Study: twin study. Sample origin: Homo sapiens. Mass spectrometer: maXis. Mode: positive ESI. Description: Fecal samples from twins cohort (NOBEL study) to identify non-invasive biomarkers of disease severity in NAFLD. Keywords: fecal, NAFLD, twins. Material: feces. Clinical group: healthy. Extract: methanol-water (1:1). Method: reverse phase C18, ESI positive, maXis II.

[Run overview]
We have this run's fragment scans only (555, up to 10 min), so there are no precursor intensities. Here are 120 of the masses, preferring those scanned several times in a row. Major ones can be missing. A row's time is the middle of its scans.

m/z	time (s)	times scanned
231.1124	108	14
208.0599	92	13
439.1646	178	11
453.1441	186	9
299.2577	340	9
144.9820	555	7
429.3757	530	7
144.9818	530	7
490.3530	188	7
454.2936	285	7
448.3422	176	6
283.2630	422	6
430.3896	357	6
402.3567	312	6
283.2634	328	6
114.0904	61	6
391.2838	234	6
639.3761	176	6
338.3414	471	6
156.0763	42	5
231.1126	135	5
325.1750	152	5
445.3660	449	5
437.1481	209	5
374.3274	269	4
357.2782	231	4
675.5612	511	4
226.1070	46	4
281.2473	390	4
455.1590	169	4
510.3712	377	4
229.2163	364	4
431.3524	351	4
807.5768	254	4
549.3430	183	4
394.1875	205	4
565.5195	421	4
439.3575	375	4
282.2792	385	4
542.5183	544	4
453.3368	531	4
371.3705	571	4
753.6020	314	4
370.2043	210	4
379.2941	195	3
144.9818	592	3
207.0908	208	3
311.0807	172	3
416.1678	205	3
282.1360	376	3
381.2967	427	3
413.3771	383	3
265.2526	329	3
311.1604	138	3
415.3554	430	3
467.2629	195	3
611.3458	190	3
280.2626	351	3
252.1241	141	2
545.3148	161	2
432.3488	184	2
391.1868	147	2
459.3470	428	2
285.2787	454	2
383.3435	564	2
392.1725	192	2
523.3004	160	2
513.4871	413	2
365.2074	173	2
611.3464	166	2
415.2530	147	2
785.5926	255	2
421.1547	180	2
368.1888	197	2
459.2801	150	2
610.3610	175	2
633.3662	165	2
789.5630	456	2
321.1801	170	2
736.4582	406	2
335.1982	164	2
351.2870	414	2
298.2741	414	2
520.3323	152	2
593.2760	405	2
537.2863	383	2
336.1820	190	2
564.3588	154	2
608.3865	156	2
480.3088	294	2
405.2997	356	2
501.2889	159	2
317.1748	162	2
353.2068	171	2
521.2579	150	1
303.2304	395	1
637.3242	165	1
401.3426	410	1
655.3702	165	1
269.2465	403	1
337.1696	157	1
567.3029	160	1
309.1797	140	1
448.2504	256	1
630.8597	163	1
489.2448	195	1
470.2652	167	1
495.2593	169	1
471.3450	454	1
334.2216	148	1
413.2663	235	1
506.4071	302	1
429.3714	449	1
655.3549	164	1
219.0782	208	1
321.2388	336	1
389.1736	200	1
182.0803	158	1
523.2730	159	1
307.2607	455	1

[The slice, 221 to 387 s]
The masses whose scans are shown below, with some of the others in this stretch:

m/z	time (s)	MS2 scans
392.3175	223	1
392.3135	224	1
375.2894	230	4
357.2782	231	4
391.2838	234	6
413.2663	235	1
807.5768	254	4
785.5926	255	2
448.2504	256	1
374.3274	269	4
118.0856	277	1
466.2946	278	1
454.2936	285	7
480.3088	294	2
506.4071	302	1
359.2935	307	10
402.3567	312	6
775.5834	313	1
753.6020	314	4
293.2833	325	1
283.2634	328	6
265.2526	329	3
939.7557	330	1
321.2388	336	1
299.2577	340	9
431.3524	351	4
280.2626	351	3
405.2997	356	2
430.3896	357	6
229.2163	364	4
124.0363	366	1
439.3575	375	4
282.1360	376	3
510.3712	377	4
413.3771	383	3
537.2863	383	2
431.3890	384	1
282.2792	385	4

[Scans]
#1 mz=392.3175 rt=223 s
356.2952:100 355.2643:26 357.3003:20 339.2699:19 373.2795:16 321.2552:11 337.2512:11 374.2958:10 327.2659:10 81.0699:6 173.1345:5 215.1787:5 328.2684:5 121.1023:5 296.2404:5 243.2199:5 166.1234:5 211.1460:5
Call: Ion C24H42NO3+, likely [M+H]+ of C24H41NO3; structure open. Estimated probability 0.80. Likely class: Steroids and steroid derivatives. This scan alone may not settle the call.
Peak formulas, by exact mass:
- 81.0699 = C6H9+
- 211.1460 = C16H19+
- 215.1787 = C16H23+
- 321.2552 = C24H33+
- 327.2659 = C23H35O+
- 356.2952 = C24H38NO+ loss of 2 H2O
Possible structures for C24H41NO3 [M+H]+ (probability):
- CC(CCC(N)=O)C1CCC2C3CCC4CC(O)CCC4(C)C3CC(O)C12C (37%)
- CC(CCC(N)=O)C1CCC2C3C(O)CC4CC(O)CCC4(C)C3CCC12C (15%)
- CC(CCC(=O)O)C1CCC2C3CCC4CC(N)CCC4(C)C3CC(O)C12C (3%)
- something else (45%)

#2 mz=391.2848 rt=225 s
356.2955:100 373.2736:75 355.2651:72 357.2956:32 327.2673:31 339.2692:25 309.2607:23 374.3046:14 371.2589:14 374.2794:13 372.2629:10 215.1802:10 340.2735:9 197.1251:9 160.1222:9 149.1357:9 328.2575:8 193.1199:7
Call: The ion is C24H39O4+. This scan alone may not settle the call.

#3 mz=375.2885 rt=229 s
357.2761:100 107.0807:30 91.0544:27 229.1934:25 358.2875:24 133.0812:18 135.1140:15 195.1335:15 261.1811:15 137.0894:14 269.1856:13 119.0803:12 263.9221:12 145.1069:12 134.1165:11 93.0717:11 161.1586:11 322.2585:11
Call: The ion is C24H39O3+. Some main peaks are unassigned, so the spectrum may be mixed.

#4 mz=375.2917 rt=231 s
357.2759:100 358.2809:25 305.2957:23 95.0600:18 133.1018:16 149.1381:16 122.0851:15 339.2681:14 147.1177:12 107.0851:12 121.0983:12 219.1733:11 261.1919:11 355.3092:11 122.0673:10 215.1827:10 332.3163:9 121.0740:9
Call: The ion is C24H39O3+. This scan alone may not settle the call.

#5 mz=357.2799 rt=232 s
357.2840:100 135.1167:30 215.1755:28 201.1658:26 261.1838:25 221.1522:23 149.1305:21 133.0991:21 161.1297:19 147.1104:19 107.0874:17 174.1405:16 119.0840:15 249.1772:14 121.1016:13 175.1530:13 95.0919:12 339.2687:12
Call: Precursor loses H2O to 339.2687. Low-mass fragments fit 135.1167 C10H15+, 121.1016 C9H13+. Formula: undetermined. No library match.

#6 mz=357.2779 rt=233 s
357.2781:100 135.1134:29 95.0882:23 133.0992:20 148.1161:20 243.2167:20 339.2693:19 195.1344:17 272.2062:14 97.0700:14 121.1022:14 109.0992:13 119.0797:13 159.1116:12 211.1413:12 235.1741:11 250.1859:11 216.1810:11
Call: Ion formula probably C24H37O2+. Some main peaks are unassigned, so the spectrum may be mixed.

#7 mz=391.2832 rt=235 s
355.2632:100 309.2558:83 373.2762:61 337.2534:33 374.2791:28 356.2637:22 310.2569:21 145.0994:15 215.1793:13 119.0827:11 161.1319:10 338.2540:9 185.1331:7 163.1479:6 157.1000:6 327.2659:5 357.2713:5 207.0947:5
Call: [M+H]+ of C24H38O4; best candidate, uncertain: 12-Ketolithocholic acid, CC(CCC(=O)O)C1CCC2C3CCC4CC(O)CCC4(C)C3CC(=O)C12C. Estimated probability 0.58. Likely class: Steroids and steroid derivatives.
Peak formulas, by exact mass:
- 157.1000 = C12H13+
- 161.1319 = C12H17+
- 163.1479 = C12H19+
- 215.1793 = C16H23+
- 309.2558 = C23H33+
- 327.2659 = C23H35O+ loss of CH2O2 + H2O
- 337.2534 = C24H33O+ loss of 3 H2O
- 355.2632 = C24H35O2+ loss of 2 H2O
Possible structures for C24H38O4 [M+H]+ (probability):
- 12-Ketolithocholic acid, CC(CCC(=O)O)C1CCC2C3CCC4CC(O)CCC4(C)C3CC(=O)C12C (58%)
- CC(CCC(=O)O)C1CCC2C3CCC4CCCCC4(C)C3C(=O)C(O)C12C (7%)
- 3beta-Hydroxy-11-oxo-5beta-cholan-24-oic Acid, CC(CCC(=O)O)C1CCC2C3CCC4CC(O)CCC4(C)C3C(=O)CC12C (4%)
- 3a,7k-chenodeoxy-cholic-acid, CC(CCC(=O)O)C1CCC2C3C(=O)CC4CC(O)CCC4(C)C3CCC12C (4%)
- 7beta-Hydroxy-12-oxo-5beta-cholan-24-oic Acid, CC(CCC(=O)O)C1CCC2C3C(O)CC4CCCCC4(C)C3CC(=O)C12C (4%)
- something else (23%)

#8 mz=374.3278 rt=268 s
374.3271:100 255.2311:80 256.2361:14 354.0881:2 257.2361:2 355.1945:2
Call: Ion formula probably C21H44NO4+. This scan alone may not settle the call. Estimated probability 0.87.
Peak formulas, by exact mass:
- 255.2311 = C16H31O2+
- 374.3271 = precursor

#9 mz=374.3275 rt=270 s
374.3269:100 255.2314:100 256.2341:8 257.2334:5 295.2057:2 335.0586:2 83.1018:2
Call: Ion formula probably C21H44NO4+. This scan alone may not settle the call. Estimated probability 0.88.
Peak formulas, by exact mass:
- 255.2314 = C16H31O2+
- 374.3269 = precursor

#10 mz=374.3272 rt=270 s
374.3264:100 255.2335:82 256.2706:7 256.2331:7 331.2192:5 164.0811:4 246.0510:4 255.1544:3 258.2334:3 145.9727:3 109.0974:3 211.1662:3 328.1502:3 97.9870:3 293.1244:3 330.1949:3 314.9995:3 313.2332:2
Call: Ion formula probably C21H44NO4+. This scan alone may not settle the call.

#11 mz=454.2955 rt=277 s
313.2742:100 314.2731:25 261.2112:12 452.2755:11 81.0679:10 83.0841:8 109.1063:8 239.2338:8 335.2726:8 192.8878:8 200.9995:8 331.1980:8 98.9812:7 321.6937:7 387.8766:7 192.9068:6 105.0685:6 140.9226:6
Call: The ion is C21H45NO7P+. Estimated probability 0.94. Likely class: Glycerophospholipids. This scan alone may not settle the call.
Peak formulas, by exact mass:
- 105.0685 = C8H9+
- 313.2742 = C19H37O3+

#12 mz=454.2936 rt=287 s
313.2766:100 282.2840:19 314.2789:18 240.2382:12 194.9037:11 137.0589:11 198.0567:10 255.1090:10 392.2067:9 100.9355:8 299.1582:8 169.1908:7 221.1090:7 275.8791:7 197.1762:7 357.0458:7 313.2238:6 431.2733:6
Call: Ion formula probably C21H45NO7P+.

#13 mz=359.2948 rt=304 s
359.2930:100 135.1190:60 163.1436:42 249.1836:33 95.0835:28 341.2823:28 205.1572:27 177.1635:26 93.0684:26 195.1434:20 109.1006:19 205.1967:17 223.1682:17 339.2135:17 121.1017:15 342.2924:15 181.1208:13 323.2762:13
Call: The ion is C24H39O2+.

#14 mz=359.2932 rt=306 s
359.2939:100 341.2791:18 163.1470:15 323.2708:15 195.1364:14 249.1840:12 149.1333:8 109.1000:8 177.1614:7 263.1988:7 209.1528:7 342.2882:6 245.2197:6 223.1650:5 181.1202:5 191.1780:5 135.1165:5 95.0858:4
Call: [M+H-H2O]+ of C24H40O3; best candidate, uncertain: Lithocholic acid, CC(CCC(=O)O)C1CCC2C3CCC4CC(O)CCC4(C)C3CCC12C. Estimated probability 0.51. Likely class: Steroids and steroid derivatives.
Peak formulas, by exact mass:
- 95.0858 = C7H11+
- 109.1000 = C8H13+
- 135.1165 = C10H15+
- 163.1470 = C12H19+
- 191.1780 = C14H23+
- 195.1364 = C12H19O2+
- 209.1528 = C13H21O2+
- 249.1840 = C16H25O2+
- 263.1988 = C17H27O2+ loss of C7H12
- 323.2708 = C24H35+ loss of 2 H2O
- 359.2939 = precursor
Possible structures for C24H40O3 [M+H-H2O]+ (probability):
- Lithocholic acid, CC(CCC(=O)O)C1CCC2C3CCC4CC(O)CCC4(C)C3CCC12C (51%)
- CC(CCC(=O)O)C1CCC2C3CCC4(O)CCCCC4(C)C3CCC12C (4%)
- CC(CCC(=O)O)C1CCC2C3CCC4CCCC(O)C4(C)C3CCC12C (4%)
- something else (41%)

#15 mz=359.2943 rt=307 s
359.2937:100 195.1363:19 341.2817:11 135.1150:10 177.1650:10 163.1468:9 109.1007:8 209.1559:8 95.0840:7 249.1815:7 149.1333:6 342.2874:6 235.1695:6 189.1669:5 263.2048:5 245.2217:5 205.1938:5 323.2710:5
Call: The ion is C24H39O2+. This scan alone may not settle the call.

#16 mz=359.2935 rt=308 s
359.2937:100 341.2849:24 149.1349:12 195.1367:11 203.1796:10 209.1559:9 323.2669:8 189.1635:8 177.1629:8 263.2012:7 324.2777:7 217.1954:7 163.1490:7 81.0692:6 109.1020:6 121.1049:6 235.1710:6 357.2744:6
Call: The ion is C24H39O2+. This scan alone may not settle the call.

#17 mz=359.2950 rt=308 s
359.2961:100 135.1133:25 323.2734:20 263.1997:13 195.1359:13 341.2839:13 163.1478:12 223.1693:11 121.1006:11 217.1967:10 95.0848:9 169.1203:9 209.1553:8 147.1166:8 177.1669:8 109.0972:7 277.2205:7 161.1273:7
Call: Precursor loses H2O to 341.2839, 2 H2O to 323.2734. Low-mass fragments fit 163.1478 C12H19+, 147.1166 C11H15+, 121.1006 C9H13+, 95.0848 C7H11+. Formula: undetermined. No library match.

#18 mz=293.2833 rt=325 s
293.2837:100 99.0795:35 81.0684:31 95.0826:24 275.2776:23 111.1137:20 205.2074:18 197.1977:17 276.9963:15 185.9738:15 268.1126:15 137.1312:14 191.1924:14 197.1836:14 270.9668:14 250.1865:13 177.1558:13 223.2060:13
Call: Ion formula probably C20H37O+. Some main peaks are unassigned, so the spectrum may be mixed.

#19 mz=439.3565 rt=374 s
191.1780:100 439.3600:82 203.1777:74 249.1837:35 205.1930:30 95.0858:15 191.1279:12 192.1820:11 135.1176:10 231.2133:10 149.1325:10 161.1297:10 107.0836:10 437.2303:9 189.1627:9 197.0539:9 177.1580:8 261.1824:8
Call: Low-mass fragments fit 149.1325 C11H17+, 95.0858 C7H11+. Formula: undetermined. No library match.

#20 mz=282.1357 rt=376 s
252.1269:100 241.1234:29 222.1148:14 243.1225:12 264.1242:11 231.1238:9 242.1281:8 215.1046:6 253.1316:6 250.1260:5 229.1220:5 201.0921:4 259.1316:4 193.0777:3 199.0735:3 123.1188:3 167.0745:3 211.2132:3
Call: Precursor loses H2O to 264.1242, C2H4O2 to 222.1148. Formula candidates: C14H21ClN3O+ 0.38. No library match.

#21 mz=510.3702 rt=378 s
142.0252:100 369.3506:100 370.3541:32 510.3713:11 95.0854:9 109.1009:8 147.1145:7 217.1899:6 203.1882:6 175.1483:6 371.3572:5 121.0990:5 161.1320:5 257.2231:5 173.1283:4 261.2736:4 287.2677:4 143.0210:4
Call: Likely CC(C)CCCC(C)C1CCC2C3CC=C4CC(OP(=O)(O)OCCN)CCC4(C)C3CCC12C or a close isomer (C29H52NO4P, [M+H]+). Estimated probability 0.74. Likely class: Steroids and steroid derivatives.
Peak formulas, by exact mass:
- 95.0854 = C7H11+
- 109.1009 = C8H13+
- 142.0252 = C2H9NO4P+
- 161.1320 = C12H17+
- 175.1483 = C13H19+
- 369.3506 = C27H45+
- 510.3713 = precursor
Possible structures for C29H52NO4P [M+H]+ (probability):
- CC(C)CCCC(C)C1CCC2C3CC=C4CC(OP(=O)(O)OCCN)CCC4(C)C3CCC12C (34%)
- something else (66%)

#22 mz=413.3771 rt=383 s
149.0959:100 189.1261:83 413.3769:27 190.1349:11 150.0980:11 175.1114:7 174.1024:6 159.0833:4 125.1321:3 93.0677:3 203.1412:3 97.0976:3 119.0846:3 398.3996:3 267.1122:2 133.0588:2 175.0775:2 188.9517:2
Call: Tentatively alpha-Tocopherol, Cc1c(C)c2c(c(C)c1O)CCC(C)(CCCC(C)CCCC(C)CCCC(C)C)O2 or a related isomer (C29H50O2, [M+H-H2O]+). Estimated probability 0.59. Likely class: Prenol lipids.
Peak formulas, by exact mass:
- 149.0959 = C10H13O+
- 175.1114 = C12H15O+
- 189.1261 = C13H17O+
- 190.1349 = C13H18O+•
- 413.3769 = precursor

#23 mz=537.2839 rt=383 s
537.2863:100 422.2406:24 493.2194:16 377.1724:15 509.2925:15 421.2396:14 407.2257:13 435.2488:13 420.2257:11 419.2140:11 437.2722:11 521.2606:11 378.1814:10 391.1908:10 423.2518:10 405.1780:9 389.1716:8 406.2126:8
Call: Ion formula probably C33H37N4O3+. This scan alone may not settle the call. Estimated probability 0.73.
Peak formulas, by exact mass:
- 389.1716 = C23H23N3O3+•
- 391.1908 = C26H23N4+
- 420.2257 = C25H30N3O3+
- 421.2396 = C28H29N4+
- 422.2406 = C25H32N3O3+
- 423.2518 = C28H31N4+
- 435.2488 = C26H33N3O3+•
- 437.2722 = C31H35NO+•
- 493.2194 = C30H29N4O3+ loss of C3H8
- 509.2925 = C32H37N4O2+ loss of CO
- 537.2863 = precursor

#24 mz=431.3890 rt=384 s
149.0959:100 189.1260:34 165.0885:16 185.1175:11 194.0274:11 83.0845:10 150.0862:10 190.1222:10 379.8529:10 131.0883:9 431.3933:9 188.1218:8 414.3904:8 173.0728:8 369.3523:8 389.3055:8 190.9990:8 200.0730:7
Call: Ion formula probably C29H51O2+. Estimated probability 0.55.
Peak formulas, by exact mass:
- 83.0845 = C6H11+
- 149.0959 = C10H13O+
- 189.1260 = C13H17O+
- 369.3523 = C27H45+ loss of C2H6O2

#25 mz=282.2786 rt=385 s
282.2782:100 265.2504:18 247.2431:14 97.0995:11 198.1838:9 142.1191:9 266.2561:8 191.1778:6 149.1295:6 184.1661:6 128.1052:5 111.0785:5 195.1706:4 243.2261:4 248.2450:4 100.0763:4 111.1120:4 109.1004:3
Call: The ion is C18H36NO+. This scan alone may not settle the call.

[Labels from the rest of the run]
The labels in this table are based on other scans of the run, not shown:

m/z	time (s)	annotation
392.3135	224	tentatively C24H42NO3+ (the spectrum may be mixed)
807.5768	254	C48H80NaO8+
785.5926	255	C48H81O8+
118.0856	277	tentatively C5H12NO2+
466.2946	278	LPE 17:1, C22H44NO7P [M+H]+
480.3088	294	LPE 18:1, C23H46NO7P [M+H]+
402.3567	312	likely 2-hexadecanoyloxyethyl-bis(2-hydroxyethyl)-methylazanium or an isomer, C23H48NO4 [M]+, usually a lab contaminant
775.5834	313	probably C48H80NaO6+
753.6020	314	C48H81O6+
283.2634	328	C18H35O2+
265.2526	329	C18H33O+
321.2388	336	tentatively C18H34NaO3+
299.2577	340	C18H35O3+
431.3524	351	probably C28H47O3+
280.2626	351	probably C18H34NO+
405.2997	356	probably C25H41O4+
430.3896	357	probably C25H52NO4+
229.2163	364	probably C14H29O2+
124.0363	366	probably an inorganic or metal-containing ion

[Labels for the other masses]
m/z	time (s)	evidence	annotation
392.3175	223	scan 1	probably C24H41NO3 [M+H]+
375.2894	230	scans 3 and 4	probably C24H39O3+ (the spectrum may be mixed)
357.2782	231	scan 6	tentatively C24H37O2+ (the spectrum may be mixed)
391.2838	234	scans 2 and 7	tentatively 12-Ketolithocholic acid, C24H38O4 [M+H]+
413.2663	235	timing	probably [M+Na]+ of the molecule that gives 391.2838 (tentatively 12-Ketolithocholic acid)
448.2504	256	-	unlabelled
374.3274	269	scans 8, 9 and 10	tentatively C21H44NO4+
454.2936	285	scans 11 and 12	probably C21H45NO7P+
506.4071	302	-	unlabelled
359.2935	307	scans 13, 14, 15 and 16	tentatively Lithocholic acid, C24H40O3 [M+H-H2O]+
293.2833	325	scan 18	tentatively C20H37O+ (the spectrum may be mixed)
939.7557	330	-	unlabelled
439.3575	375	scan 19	unlabelled
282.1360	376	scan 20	unlabelled
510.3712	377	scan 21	likely CC(C)CCCC(C)C1CCC2C3CC=C4CC(OP(=O)(O)OCCN)CCC4(C)C3CCC12C or an isomer, C29H52NO4P [M+H]+
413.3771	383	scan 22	tentatively alpha-Tocopherol or an isomer, C29H50O2 [M+H-H2O]+
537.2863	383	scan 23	tentatively C33H37N4O3+
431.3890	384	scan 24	tentatively C29H51O2+
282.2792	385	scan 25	probably C18H36NO+

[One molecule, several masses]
- At 234 s, 2 masses probably come from one molecule, tentatively 12-Ketolithocholic acid (C24H38O4): 391.2838 [M+H]+ and 413.2663 [M+Na]+.